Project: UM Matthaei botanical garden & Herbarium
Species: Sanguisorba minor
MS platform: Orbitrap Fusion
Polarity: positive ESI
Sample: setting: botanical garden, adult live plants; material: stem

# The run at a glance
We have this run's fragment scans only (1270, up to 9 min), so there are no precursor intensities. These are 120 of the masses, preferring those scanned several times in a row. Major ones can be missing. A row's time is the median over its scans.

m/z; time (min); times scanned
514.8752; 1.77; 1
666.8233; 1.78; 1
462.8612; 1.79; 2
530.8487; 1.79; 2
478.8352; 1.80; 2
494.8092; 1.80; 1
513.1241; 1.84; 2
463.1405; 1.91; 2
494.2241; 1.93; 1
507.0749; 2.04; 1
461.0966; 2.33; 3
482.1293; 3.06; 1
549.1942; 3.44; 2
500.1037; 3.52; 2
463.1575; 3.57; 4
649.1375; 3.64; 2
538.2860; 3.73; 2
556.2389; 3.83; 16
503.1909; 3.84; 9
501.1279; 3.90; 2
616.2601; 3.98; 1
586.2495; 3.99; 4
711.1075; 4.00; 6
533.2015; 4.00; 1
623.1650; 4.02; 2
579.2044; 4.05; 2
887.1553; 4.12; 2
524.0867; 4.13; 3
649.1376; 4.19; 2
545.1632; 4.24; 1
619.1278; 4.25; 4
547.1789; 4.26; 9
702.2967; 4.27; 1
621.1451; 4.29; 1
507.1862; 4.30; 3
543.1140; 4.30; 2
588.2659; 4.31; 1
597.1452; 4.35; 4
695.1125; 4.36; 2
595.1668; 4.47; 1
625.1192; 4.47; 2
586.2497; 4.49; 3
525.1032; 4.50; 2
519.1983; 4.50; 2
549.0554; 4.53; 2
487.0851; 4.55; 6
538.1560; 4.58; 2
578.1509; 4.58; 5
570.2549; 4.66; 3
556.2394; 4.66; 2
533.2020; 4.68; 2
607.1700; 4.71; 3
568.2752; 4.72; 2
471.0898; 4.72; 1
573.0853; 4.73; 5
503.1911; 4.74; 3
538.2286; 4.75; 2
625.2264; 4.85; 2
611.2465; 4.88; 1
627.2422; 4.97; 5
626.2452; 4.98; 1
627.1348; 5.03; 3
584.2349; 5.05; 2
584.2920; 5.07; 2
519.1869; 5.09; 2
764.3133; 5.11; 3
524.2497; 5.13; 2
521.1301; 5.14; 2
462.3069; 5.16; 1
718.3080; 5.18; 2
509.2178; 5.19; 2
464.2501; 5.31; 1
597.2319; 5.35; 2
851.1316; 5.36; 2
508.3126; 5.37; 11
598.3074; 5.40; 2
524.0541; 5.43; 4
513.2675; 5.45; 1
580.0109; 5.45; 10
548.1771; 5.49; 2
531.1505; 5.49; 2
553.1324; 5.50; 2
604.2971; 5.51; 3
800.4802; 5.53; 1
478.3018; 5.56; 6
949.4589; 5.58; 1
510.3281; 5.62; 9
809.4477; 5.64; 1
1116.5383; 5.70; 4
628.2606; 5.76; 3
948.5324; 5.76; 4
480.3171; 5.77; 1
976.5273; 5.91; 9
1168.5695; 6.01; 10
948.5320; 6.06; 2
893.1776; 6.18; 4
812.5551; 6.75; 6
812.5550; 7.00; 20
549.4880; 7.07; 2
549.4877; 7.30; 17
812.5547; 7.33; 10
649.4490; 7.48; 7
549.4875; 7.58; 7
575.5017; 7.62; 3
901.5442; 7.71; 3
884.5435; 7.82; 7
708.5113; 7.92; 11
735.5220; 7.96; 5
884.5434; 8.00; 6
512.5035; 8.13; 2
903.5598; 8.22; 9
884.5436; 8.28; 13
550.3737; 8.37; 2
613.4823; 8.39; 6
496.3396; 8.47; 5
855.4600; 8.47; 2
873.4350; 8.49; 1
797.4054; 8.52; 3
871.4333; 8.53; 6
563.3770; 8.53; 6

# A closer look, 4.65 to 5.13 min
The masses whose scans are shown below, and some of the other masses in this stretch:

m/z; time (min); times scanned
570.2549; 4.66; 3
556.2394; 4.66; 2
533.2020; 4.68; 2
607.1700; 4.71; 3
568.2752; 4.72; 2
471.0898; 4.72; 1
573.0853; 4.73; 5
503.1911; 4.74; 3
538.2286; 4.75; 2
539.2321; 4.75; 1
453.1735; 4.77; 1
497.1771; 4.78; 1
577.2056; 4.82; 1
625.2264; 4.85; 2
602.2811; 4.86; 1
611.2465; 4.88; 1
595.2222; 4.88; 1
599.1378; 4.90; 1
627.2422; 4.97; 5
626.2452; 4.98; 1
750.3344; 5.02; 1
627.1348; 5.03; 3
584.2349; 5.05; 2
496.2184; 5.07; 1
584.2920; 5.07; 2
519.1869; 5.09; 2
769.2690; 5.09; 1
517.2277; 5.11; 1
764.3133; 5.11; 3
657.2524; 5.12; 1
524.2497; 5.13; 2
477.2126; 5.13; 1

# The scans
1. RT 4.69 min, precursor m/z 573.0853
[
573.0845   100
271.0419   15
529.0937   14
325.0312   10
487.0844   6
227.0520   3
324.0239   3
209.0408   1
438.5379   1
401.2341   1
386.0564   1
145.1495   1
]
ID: Level 3: C24H22O15 | [M+Na]+ | Quercetin 3-O-malonylglucoside or isomer | O=C(O)CC(=O)OCC1OC(Oc2c(-c3ccc(O)c(O)c3)oc3cc(O)cc(O)c3c2=O)C(O)C(O)C1O.
Peak assignments:
  m/z 227.0520 C8H12NaO6+
  m/z 271.0419 C9H12NaO8+
  m/z 324.0239 C15H9NaO7+•
  m/z 325.0312 C15H10NaO7+
  m/z 487.0844 C21H20NaO12+ (C3H2O3 lost)
  m/z 529.0937 C23H22NaO13+ (CO2 lost)
  m/z 573.0845 C24H22NaO15+ precursor

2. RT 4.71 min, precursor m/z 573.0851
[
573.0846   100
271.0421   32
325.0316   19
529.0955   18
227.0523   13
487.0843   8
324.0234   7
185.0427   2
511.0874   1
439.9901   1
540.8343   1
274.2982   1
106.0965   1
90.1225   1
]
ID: Formula C24H22O15, ion [M+Na]+. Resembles Quercetin 3-O-malonylglucoside (O=C(O)CC(=O)OCC1OC(Oc2c(-c3ccc(O)c(O)c3)oc3cc(O)cc(O)c3c2=O)C(O)C(O)C1O) but not peak for peak; possibly an isomer. Class: Phenylpropanoids and polyketides > Flavonoids.
Peak assignments:
  m/z 185.0427 C6H10NaO5+
  m/z 227.0523 C8H12NaO6+
  m/z 271.0421 C9H12NaO8+
  m/z 324.0234 C15H9NaO7+•
  m/z 325.0316 C15H10NaO7+
  m/z 487.0843 C21H20NaO12+ (C3H2O3 lost)
  m/z 529.0955 C23H22NaO13+ (CO2 lost)
  m/z 573.0846 C24H22NaO15+ precursor

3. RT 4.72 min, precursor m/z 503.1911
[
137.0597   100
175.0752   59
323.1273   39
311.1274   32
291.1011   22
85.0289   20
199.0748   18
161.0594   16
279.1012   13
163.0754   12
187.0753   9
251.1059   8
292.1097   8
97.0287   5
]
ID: The ion is C26H31O10+. Confidence 1.00.
Peak assignments:
  m/z 85.0289 C4H5O2+
  m/z 97.0287 C5H5O2+
  m/z 137.0597 C8H9O2+
  m/z 161.0594 C10H9O2+
  m/z 163.0754 C10H11O2+
  m/z 175.0752 C11H11O2+
  m/z 187.0753 C12H11O2+
  m/z 199.0748 C13H11O2+
  m/z 251.1059 C17H15O2+
  m/z 279.1012 C18H15O3+
  m/z 291.1011 C19H15O3+
  m/z 311.1274 C19H19O4+ (C7H12O6 lost)
  m/z 323.1273 C20H19O4+ (C6H12O6 lost)

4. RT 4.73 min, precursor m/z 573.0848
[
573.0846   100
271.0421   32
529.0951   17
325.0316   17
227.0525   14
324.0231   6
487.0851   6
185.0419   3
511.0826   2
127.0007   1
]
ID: Tentative: Quercetin 3-O-malonylglucoside (C24H22O15, [M+Na]+), O=C(O)CC(=O)OCC1OC(Oc2c(-c3ccc(O)c(O)c3)oc3cc(O)cc(O)c3c2=O)C(O)C(O)C1O, or a close isomer. Compound class: Phenylpropanoids and polyketides > Flavonoids.
Peak assignments:
  m/z 127.0007 C3H4NaO4+
  m/z 185.0419 C6H10NaO5+
  m/z 227.0525 C8H12NaO6+
  m/z 271.0421 C9H12NaO8+
  m/z 324.0231 C15H9NaO7+•
  m/z 325.0316 C15H10NaO7+
  m/z 487.0851 C21H20NaO12+ (C3H2O3 lost)
  m/z 529.0951 C23H22NaO13+ (CO2 lost)
  m/z 573.0846 C24H22NaO15+ precursor

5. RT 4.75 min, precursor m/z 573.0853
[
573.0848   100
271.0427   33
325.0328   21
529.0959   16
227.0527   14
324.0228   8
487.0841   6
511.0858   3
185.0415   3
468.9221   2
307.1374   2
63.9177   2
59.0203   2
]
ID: Formula C24H22O15, ion [M+Na]+. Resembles Quercetin 3-O-malonylglucoside (O=c1c(OC2OC(COC(=O)CC(=O)O)C(O)C(O)C2O)c(-c2ccc(O)c(O)c2)oc2cc(O)cc(O)c12) but not peak for peak; possibly an isomer. Compound class: Phenylpropanoids and polyketides / Flavonoids.
Peak assignments:
  m/z 185.0415 C6H10NaO5+
  m/z 227.0527 C8H12NaO6+
  m/z 271.0427 C9H12NaO8+
  m/z 324.0228 C15H9NaO7+•
  m/z 325.0328 C15H10NaO7+
  m/z 487.0841 C21H20NaO12+ (C3H2O3 lost)
  m/z 529.0959 C23H22NaO13+ (CO2 lost)
  m/z 573.0848 C24H22NaO15+ precursor

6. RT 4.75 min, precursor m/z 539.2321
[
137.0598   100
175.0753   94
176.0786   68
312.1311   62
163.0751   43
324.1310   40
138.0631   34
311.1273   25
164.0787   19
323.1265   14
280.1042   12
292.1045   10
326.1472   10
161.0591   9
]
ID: Best ion formula, uncertain: C26H36NO11+. The selected precursor is its M+1 isotope peak. Confidence 0.67.

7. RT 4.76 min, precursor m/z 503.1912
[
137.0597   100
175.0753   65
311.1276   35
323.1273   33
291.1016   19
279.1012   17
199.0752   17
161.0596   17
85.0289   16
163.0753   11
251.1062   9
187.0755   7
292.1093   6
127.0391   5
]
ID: The ion is C26H31O10+. Confidence 1.00.
Peak assignments:
  m/z 85.0289 C4H5O2+
  m/z 127.0391 C6H7O3+
  m/z 137.0597 C8H9O2+
  m/z 161.0596 C10H9O2+
  m/z 163.0753 C10H11O2+
  m/z 175.0753 C11H11O2+
  m/z 187.0755 C12H11O2+
  m/z 199.0752 C13H11O2+
  m/z 251.1062 C17H15O2+
  m/z 279.1012 C18H15O3+
  m/z 291.1016 C19H15O3+
  m/z 311.1276 C19H19O4+ (C7H12O6 lost)
  m/z 323.1273 C20H19O4+ (C6H12O6 lost)

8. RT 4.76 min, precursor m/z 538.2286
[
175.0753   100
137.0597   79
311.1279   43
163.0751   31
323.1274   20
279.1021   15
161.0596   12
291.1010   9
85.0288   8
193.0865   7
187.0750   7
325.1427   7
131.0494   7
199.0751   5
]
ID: Tentatively COc1cc(C2Oc3c(OC)cc(C=CCO)cc3C2COC2OC(CO)C(O)C(O)C2O)ccc1O or a related isomer (C26H32O11, [M+NH4]+). Confidence 0.52.
Peak assignments:
  m/z 85.0288 C4H5O2+
  m/z 131.0494 C9H7O+
  m/z 137.0597 C8H9O2+
  m/z 161.0596 C10H9O2+
  m/z 163.0751 C10H11O2+
  m/z 175.0753 C11H11O2+
  m/z 187.0750 C12H11O2+
  m/z 193.0865 C11H13O3+
  m/z 199.0751 C13H11O2+
  m/z 279.1021 C18H15O3+
  m/z 291.1010 C19H15O3+
  m/z 311.1279 C19H19O4+
  m/z 325.1427 C20H21O4+

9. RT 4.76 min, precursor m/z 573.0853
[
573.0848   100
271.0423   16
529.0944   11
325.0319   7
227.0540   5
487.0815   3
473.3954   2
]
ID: Tentatively Quercetin 3-O-malonylglucoside, O=C(O)CC(=O)OCC1OC(Oc2c(-c3ccc(O)c(O)c3)oc3cc(O)cc(O)c3c2=O)C(O)C(O)C1O or a related isomer (C24H22O15, [M+Na]+). Confidence 0.55. Class: Flavonoids.
Peak assignments:
  m/z 227.0540 C8H12NaO6+
  m/z 271.0423 C9H12NaO8+
  m/z 325.0319 C15H10NaO7+
  m/z 529.0944 C23H22NaO13+ (CO2 lost)
  m/z 573.0848 C24H22NaO15+ precursor

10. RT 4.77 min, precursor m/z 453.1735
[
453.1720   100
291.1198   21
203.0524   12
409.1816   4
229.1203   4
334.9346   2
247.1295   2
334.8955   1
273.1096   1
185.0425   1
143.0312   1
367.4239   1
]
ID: C20H30NaO10+; most likely C20H30O10 as [M+Na]+. No structure assigned. Confidence 0.98.
Peak assignments:
  m/z 185.0425 C6H10NaO5+
  m/z 203.0524 C6H12NaO6+
  m/z 229.1203 C13H18NaO2+
  m/z 247.1295 C13H20NaO3+
  m/z 273.1096 C14H18NaO4+ (C6H12O6 lost)
  m/z 291.1198 C14H20NaO5+ (C6H10O5 lost)
  m/z 409.1816 C19H30NaO8+ (CO2 lost)
  m/z 453.1720 C20H30NaO10+ precursor

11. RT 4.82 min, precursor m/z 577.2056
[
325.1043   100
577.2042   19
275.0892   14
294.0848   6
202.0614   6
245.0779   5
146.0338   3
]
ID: C30H34NaO10+; most likely C30H34O10 as [M+Na]+. No structure assigned. Confidence 0.95.
Peak assignments:
  m/z 245.0779 C12H14NaO4+
  m/z 275.0892 C13H16NaO5+
  m/z 325.1043 C17H18NaO5+
  m/z 577.2042 C30H34NaO10+ precursor
Possible structures for C30H34O10 [M+Na]+ (probability):
  COC1=CC2(C=CC1=O)C(CO)C(c1ccc(O)c(OC)c1)OC2C(CO)Oc1ccc(C=CCO)cc1OC: 0.12
  something else: 0.88

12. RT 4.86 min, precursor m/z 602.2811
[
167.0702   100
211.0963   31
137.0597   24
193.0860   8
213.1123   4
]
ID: C28H44NO13+; most likely C28H40O13 as [M+NH4]+. No structure assigned. Confidence 0.98.
Peak assignments:
  m/z 137.0597 C8H9O2+
  m/z 167.0702 C9H11O3+
  m/z 193.0860 C11H13O3+
  m/z 211.0963 C11H15O4+
  m/z 213.1123 C11H17O4+
Possible structures for C28H40O13 [M+NH4]+ (probability):
  COc1cc(CCCO)cc(OC)c1OC(CO)Cc1cc(OC)c(OC2OC(CO)C(O)C(O)C2O)c(OC)c1: 0.14
  COc1cc(CC(COC2OC(CO)C(O)C(O)C2O)Oc2c(OC)cc(CCCO)cc2OC)cc(OC)c1O (in silico): 0.05
  COc1cc(CC(CO)C(COC2OC(CO)C(O)C(O)C2O)Cc2cc(OC)c(O)c(OC)c2)cc(OC)c1O: 0.03
  something else: 0.78

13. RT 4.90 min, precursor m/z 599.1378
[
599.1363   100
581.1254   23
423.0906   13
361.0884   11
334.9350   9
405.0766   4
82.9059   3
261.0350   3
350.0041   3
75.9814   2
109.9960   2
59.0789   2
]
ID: Best ion formula, uncertain: C27H28NaO14+. Confidence 0.74.
Peak assignments:
  m/z 361.0884 C16H18NaO8+
  m/z 581.1254 C27H26NaO13+ (H2O lost)
  m/z 599.1363 C27H28NaO14+ precursor

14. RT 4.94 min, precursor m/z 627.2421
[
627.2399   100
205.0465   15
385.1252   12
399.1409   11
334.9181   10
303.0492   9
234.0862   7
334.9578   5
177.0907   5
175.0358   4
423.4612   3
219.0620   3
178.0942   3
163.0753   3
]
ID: Best ion formula, uncertain: C31H40NaO12+. Confidence 0.54.
Peak assignments:
  m/z 163.0753 C10H11O2+
  m/z 175.0358 C8H8NaO3+
  m/z 177.0907 C11H13O2+
  m/z 205.0465 C9H10NaO4+
  m/z 219.0620 C10H12NaO4+
  m/z 234.0862 C11H15NaO4+•
  m/z 385.1252 C19H22NaO7+
  m/z 399.1409 C20H24NaO7+
  m/z 627.2399 C31H40NaO12+ precursor

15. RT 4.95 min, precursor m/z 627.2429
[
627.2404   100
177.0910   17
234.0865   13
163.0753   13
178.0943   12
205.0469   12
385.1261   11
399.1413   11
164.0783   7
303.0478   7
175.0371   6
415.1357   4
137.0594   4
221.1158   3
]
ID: Best ion formula, uncertain: C31H40NaO12+. This scan alone may not settle the call. Confidence 0.75.
Peak assignments:
  m/z 137.0594 C8H9O2+
  m/z 163.0753 C10H11O2+
  m/z 175.0371 C8H8NaO3+
  m/z 177.0910 C11H13O2+
  m/z 205.0469 C9H10NaO4+
  m/z 221.1158 C11H18NaO3+
  m/z 234.0865 C11H15NaO4+•
  m/z 303.0478 C13H12NaO7+
  m/z 385.1261 C19H22NaO7+
  m/z 399.1413 C20H24NaO7+
  m/z 415.1357 C20H24NaO8+
  m/z 627.2404 C31H40NaO12+ precursor

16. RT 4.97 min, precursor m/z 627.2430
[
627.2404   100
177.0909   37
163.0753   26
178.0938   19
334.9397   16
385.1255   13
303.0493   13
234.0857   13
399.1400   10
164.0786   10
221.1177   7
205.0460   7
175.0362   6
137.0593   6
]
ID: Best ion formula, uncertain: C31H40NaO12+. This scan alone may not settle the call. Confidence 0.80.
Peak assignments:
  m/z 137.0593 C8H9O2+
  m/z 163.0753 C10H11O2+
  m/z 175.0362 C8H8NaO3+
  m/z 177.0909 C11H13O2+
  m/z 221.1177 C13H17O3+
  m/z 234.0857 C11H15NaO4+•
  m/z 385.1255 C19H22NaO7+
  m/z 399.1400 C20H24NaO7+
  m/z 627.2404 C31H40NaO12+ precursor

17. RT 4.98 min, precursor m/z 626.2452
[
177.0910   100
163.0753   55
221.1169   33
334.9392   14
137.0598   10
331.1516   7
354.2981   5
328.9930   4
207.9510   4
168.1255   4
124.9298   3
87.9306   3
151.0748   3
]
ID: C29H40NO14+; most likely C29H36O14 as [M+NH4]+. No structure assigned. Confidence 0.87.
Peak assignments:
  m/z 137.0598 C8H9O2+
  m/z 163.0753 C10H11O2+
  m/z 177.0910 C11H13O2+
  m/z 221.1169 C13H17O3+
Possible structures for C29H36O14 [M+NH4]+ (probability):
  COc1cc(C2Oc3c(OC)cc(CCCO)cc3C2COC2OC(COC(=O)CC(=O)O)C(O)C(O)C2O)ccc1O (in silico): 0.19
  something else: 0.81

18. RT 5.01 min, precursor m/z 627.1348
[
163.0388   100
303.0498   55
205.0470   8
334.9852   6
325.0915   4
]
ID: Tentatively O=C(C=Cc1ccc(O)c(O)c1)OCC1OC(Oc2ccc(-c3oc4cc(O)cc(O)c4c(=O)c3O)cc2O)C(O)C(O)C1O or a related isomer (C30H26O15, [M+H]+). Confidence 0.52.
Peak assignments:
  m/z 163.0388 C9H7O3+
  m/z 303.0498 C15H11O7+
  m/z 325.0915 C15H17O8+

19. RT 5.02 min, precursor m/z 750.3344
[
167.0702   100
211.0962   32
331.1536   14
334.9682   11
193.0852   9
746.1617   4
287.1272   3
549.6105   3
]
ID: Ranked ion formulas (unconfirmed): C37H52NO15+ 0.31.

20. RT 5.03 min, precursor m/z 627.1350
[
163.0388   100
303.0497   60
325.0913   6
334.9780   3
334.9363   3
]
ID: Tentatively O=C(C=Cc1ccc(O)c(O)c1)OCC1OC(Oc2ccc(-c3oc4cc(O)cc(O)c4c(=O)c3O)cc2O)C(O)C(O)C1O or a related isomer (C30H26O15, [M+H]+). Confidence 0.52. Class: Flavonoids.
Peak assignments:
  m/z 163.0388 C9H7O3+
  m/z 303.0497 C15H11O7+
  m/z 325.0913 C15H17O8+

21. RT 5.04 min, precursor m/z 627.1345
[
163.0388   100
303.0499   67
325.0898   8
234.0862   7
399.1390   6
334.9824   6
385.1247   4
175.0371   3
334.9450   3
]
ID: Tentatively O=C(C=Cc1ccc(O)c(O)c1)OCC1OC(Oc2ccc(-c3oc4cc(O)cc(O)c4c(=O)c3O)cc2O)C(O)C(O)C1O or a related isomer (C30H26O15, [M+H]+). Confidence 0.52.
Peak assignments:
  m/z 163.0388 C9H7O3+
  m/z 303.0499 C15H11O7+
  m/z 385.1247 C28H17O2+

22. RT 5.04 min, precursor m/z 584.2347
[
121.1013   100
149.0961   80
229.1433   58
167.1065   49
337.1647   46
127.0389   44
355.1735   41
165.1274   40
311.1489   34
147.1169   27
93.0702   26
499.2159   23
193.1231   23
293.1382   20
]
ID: C27H38NO13+; most likely C27H34O13 as [M+NH4]+. No structure assigned. This scan alone may not settle the call. Confidence 0.89.
Peak assignments:
  m/z 93.0702 C7H9+
  m/z 121.1013 C9H13+
  m/z 127.0389 C6H7O3+
  m/z 147.1169 C11H15+
  m/z 149.0961 C10H13O+
  m/z 165.1274 C11H17O+
  m/z 167.1065 C10H15O2+
  m/z 193.1231 C12H17O2+
  m/z 229.1433 C12H21O4+
  m/z 293.1382 C16H21O5+
  m/z 311.1489 C16H23O6+
  m/z 337.1647 C18H25O6+
  m/z 499.2159 C24H35O11+ (C3H3NO2 lost)
Possible structures for C27H34O13 [M+NH4]+ (probability):
  COc1cc(C=Cc2ccc(OC)c(O)c2)cc(OC2OC(COC3OCC(O)(CO)C3O)C(O)C(O)C2O)c1 (in silico): 0.14
  something else: 0.86

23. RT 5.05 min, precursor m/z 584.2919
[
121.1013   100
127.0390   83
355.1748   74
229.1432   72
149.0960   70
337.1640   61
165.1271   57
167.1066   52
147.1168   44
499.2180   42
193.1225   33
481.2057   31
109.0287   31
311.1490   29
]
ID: C25H46NO14+; most likely C25H42O14 as [M+NH4]+. No structure assigned. Confidence 0.97.
Peak assignments:
  m/z 109.0287 C6H5O2+
  m/z 121.1013 C9H13+
  m/z 127.0390 C6H7O3+
  m/z 147.1168 C11H15+
  m/z 149.0960 C10H13O+
  m/z 165.1271 C11H17O+
  m/z 167.1066 C10H15O2+
  m/z 193.1225 C12H17O2+
  m/z 229.1432 C12H21O4+
  m/z 311.1490 C16H23O6+
  m/z 481.2057 C24H33O10+
  m/z 499.2180 C24H35O11+

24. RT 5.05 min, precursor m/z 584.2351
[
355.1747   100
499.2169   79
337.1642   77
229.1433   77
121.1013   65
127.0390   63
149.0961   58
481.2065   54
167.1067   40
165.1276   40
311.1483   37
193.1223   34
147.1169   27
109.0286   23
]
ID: C27H38NO13+; most likely C27H34O13 as [M+NH4]+. No structure assigned. This scan alone may not settle the call. Confidence 0.88.
Peak assignments:
  m/z 109.0286 C6H5O2+
  m/z 121.1013 C9H13+
  m/z 127.0390 C6H7O3+
  m/z 147.1169 C11H15+
  m/z 149.0961 C10H13O+
  m/z 165.1276 C11H17O+
  m/z 167.1067 C10H15O2+
  m/z 193.1223 C12H17O2+
  m/z 229.1433 C12H21O4+
  m/z 311.1483 C16H23O6+
  m/z 337.1642 C18H25O6+
  m/z 355.1747 C18H27O7+
  m/z 481.2065 C24H33O10+ (C3H5NO3 lost)
  m/z 499.2169 C24H35O11+ (C3H3NO2 lost)
Possible structures for C27H34O13 [M+NH4]+ (probability):
  COc1cc(C=Cc2ccc(OC)c(O)c2)cc(OC2OC(COC3OCC(O)(CO)C3O)C(O)C(O)C2O)c1 (in silico): 0.14
  something else: 0.86

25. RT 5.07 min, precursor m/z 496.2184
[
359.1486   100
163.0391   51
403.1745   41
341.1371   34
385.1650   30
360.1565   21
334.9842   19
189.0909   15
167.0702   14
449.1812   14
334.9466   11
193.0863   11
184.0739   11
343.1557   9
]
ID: C24H34NO10+; most likely C24H30O10 as [M+NH4]+. No structure assigned. Confidence 0.95.
Peak assignments:
  m/z 163.0391 C9H7O3+
  m/z 167.0702 C9H11O3+
  m/z 189.0909 C12H13O2+
  m/z 193.0863 C11H13O3+
  m/z 343.1557 C20H23O5+ (C4H11NO5 lost)
  m/z 359.1486 C20H23O6+ (C4H11NO4 lost)
  m/z 360.1565 C20H24O6+•
  m/z 385.1650 C22H25O6+
  m/z 403.1745 C22H27O7+ (C2H7NO3 lost)
  m/z 449.1812 C23H29O9+ (CH5NO lost)

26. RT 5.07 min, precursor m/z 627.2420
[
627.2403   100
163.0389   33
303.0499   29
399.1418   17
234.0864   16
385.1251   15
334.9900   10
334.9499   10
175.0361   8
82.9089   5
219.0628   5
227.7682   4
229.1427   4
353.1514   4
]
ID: Best ion formula, uncertain: C28H39N2O14+. This scan alone may not settle the call. Confidence 0.64.
Peak assignments:
  m/z 163.0389 C9H7O3+
  m/z 229.1427 C12H21O4+
  m/z 303.0499 C15H11O7+
  m/z 334.9900 C10H7O13+
  m/z 353.1514 C20H21N2O4+
  m/z 385.1251 C16H21N2O9+
  m/z 399.1418 C17H23N2O9+
  m/z 627.2403 C28H39N2O14+ precursor

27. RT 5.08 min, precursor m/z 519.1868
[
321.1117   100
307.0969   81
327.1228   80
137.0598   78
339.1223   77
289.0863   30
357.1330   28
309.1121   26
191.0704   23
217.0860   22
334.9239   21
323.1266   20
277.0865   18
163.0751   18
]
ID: The ion is C26H31O11+. Confidence 0.98.
Peak assignments:
  m/z 137.0598 C8H9O2+
  m/z 163.0751 C10H11O2+
  m/z 191.0704 C11H11O3+
  m/z 217.0860 C13H13O3+
  m/z 277.0865 C18H13O3+
  m/z 307.0969 C19H15O4+
  m/z 309.1121 C19H17O4+
  m/z 321.1117 C20H17O4+ (C6H14O7 lost)
  m/z 323.1266 C20H19O4+ (C6H12O7 lost)
  m/z 327.1228 C19H19O5+ (C7H12O6 lost)
  m/z 339.1223 C20H19O5+ (C6H12O6 lost)
  m/z 357.1330 C20H21O6+ (C6H10O5 lost)

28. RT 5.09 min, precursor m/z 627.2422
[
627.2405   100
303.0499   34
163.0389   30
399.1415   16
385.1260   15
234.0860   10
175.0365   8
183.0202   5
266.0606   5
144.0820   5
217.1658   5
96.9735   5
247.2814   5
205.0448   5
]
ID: Best ion formula, uncertain: C28H39N2O14+. This scan alone may not settle the call. Confidence 0.59.
Peak assignments:
  m/z 163.0389 C9H7O3+
  m/z 205.0448 C6H9N2O6+
  m/z 303.0499 C15H11O7+
  m/z 385.1260 C16H21N2O9+
  m/z 399.1415 C17H23N2O9+
  m/z 627.2405 C28H39N2O14+ precursor

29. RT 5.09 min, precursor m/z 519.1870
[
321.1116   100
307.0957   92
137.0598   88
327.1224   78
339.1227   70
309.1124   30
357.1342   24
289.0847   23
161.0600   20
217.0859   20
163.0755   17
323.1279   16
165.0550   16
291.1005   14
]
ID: The ion is C26H31O11+. Confidence 0.98.
Peak assignments:
  m/z 137.0598 C8H9O2+
  m/z 161.0600 C10H9O2+
  m/z 163.0755 C10H11O2+
  m/z 165.0550 C9H9O3+
  m/z 217.0859 C13H13O3+
  m/z 291.1005 C19H15O3+
  m/z 307.0957 C19H15O4+
  m/z 309.1124 C19H17O4+
  m/z 321.1116 C20H17O4+ (C6H14O7 lost)
  m/z 323.1279 C20H19O4+ (C6H12O7 lost)
  m/z 327.1224 C19H19O5+ (C7H12O6 lost)
  m/z 339.1227 C20H19O5+ (C6H12O6 lost)
  m/z 357.1342 C20H21O6+ (C6H10O5 lost)

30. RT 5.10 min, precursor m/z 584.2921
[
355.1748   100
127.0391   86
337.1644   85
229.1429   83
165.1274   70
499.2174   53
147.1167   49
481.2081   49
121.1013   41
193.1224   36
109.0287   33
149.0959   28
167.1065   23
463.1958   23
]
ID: C25H46NO14+; most likely C25H42O14 as [M+NH4]+. No structure assigned. Confidence 0.97.
Peak assignments:
  m/z 109.0287 C6H5O2+
  m/z 121.1013 C9H13+
  m/z 127.0391 C6H7O3+
  m/z 147.1167 C11H15+
  m/z 149.0959 C10H13O+
  m/z 165.1274 C11H17O+
  m/z 167.1065 C10H15O2+
  m/z 193.1224 C12H17O2+
  m/z 229.1429 C12H21O4+
  m/z 481.2081 C24H33O10+
  m/z 499.2174 C24H35O11+

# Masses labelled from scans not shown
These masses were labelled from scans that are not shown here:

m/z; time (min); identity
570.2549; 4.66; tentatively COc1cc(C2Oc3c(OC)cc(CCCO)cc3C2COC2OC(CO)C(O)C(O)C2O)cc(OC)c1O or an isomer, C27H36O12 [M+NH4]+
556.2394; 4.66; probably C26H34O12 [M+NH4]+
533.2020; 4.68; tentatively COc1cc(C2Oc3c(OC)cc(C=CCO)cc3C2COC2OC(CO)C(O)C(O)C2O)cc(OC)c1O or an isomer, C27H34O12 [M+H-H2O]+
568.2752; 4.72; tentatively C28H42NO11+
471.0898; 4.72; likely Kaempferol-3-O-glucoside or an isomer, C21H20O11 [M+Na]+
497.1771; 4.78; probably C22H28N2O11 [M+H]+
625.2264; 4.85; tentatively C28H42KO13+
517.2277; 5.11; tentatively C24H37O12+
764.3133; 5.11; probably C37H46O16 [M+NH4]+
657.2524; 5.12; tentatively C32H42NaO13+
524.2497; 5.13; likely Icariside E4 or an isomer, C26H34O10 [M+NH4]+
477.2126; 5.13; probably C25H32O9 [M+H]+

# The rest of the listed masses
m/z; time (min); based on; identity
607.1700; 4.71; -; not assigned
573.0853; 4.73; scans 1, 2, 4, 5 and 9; tentatively Quercetin 3-O-malonylglucoside or an isomer, C24H22O15 [M+Na]+
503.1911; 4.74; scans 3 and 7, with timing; probably [M+H-H2O]+ of the molecule that gives 538.2286 (C26H32O11)
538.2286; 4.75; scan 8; tentatively COc1cc(C2Oc3c(OC)cc(C=CCO)cc3C2COC2OC(CO)C(O)C(O)C2O)ccc1O or an isomer, C26H32O11 [M+NH4]+
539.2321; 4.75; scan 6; perhaps an isotope peak of C26H36NO11+
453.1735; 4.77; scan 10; probably C20H30O10 [M+Na]+
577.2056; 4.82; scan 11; probably C30H34O10 [M+Na]+
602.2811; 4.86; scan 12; probably C28H40O13 [M+NH4]+
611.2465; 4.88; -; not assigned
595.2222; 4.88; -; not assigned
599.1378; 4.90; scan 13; tentatively C27H28NaO14+
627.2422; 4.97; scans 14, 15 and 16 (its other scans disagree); tentatively C31H40NaO12+
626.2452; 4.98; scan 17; probably C29H36O14 [M+NH4]+
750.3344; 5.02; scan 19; not assigned
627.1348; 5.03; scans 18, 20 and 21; tentatively O=C(C=Cc1ccc(O)c(O)c1)OCC1OC(Oc2ccc(-c3oc4cc(O)cc(O)c4c(=O)c3O)cc2O)C(O)C(O)C1O or an isomer, C30H26O15 [M+H]+
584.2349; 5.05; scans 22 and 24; probably C27H34O13 [M+NH4]+
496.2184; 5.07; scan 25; probably C24H30O10 [M+NH4]+
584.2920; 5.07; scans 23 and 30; probably C25H42O14 [M+NH4]+
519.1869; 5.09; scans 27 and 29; C26H31O11+
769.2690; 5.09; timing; probably [M+Na]+ of the molecule that gives 764.3133 (C37H46O16)

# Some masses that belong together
- At 4.75 min, 2 masses probably come from one molecule, tentatively COc1cc(C2Oc3c(OC)cc(C=CCO)cc3C2COC2OC(CO)C(O)C(O)C2O)ccc1O or an isomer (C26H32O11): 538.2286 [M+NH4]+ and 503.1911 [M+H-H2O]+.
- At 5.11 min, 2 masses probably come from one molecule, C37H46O16: 764.3133 [M+NH4]+ and 769.2690 [M+Na]+.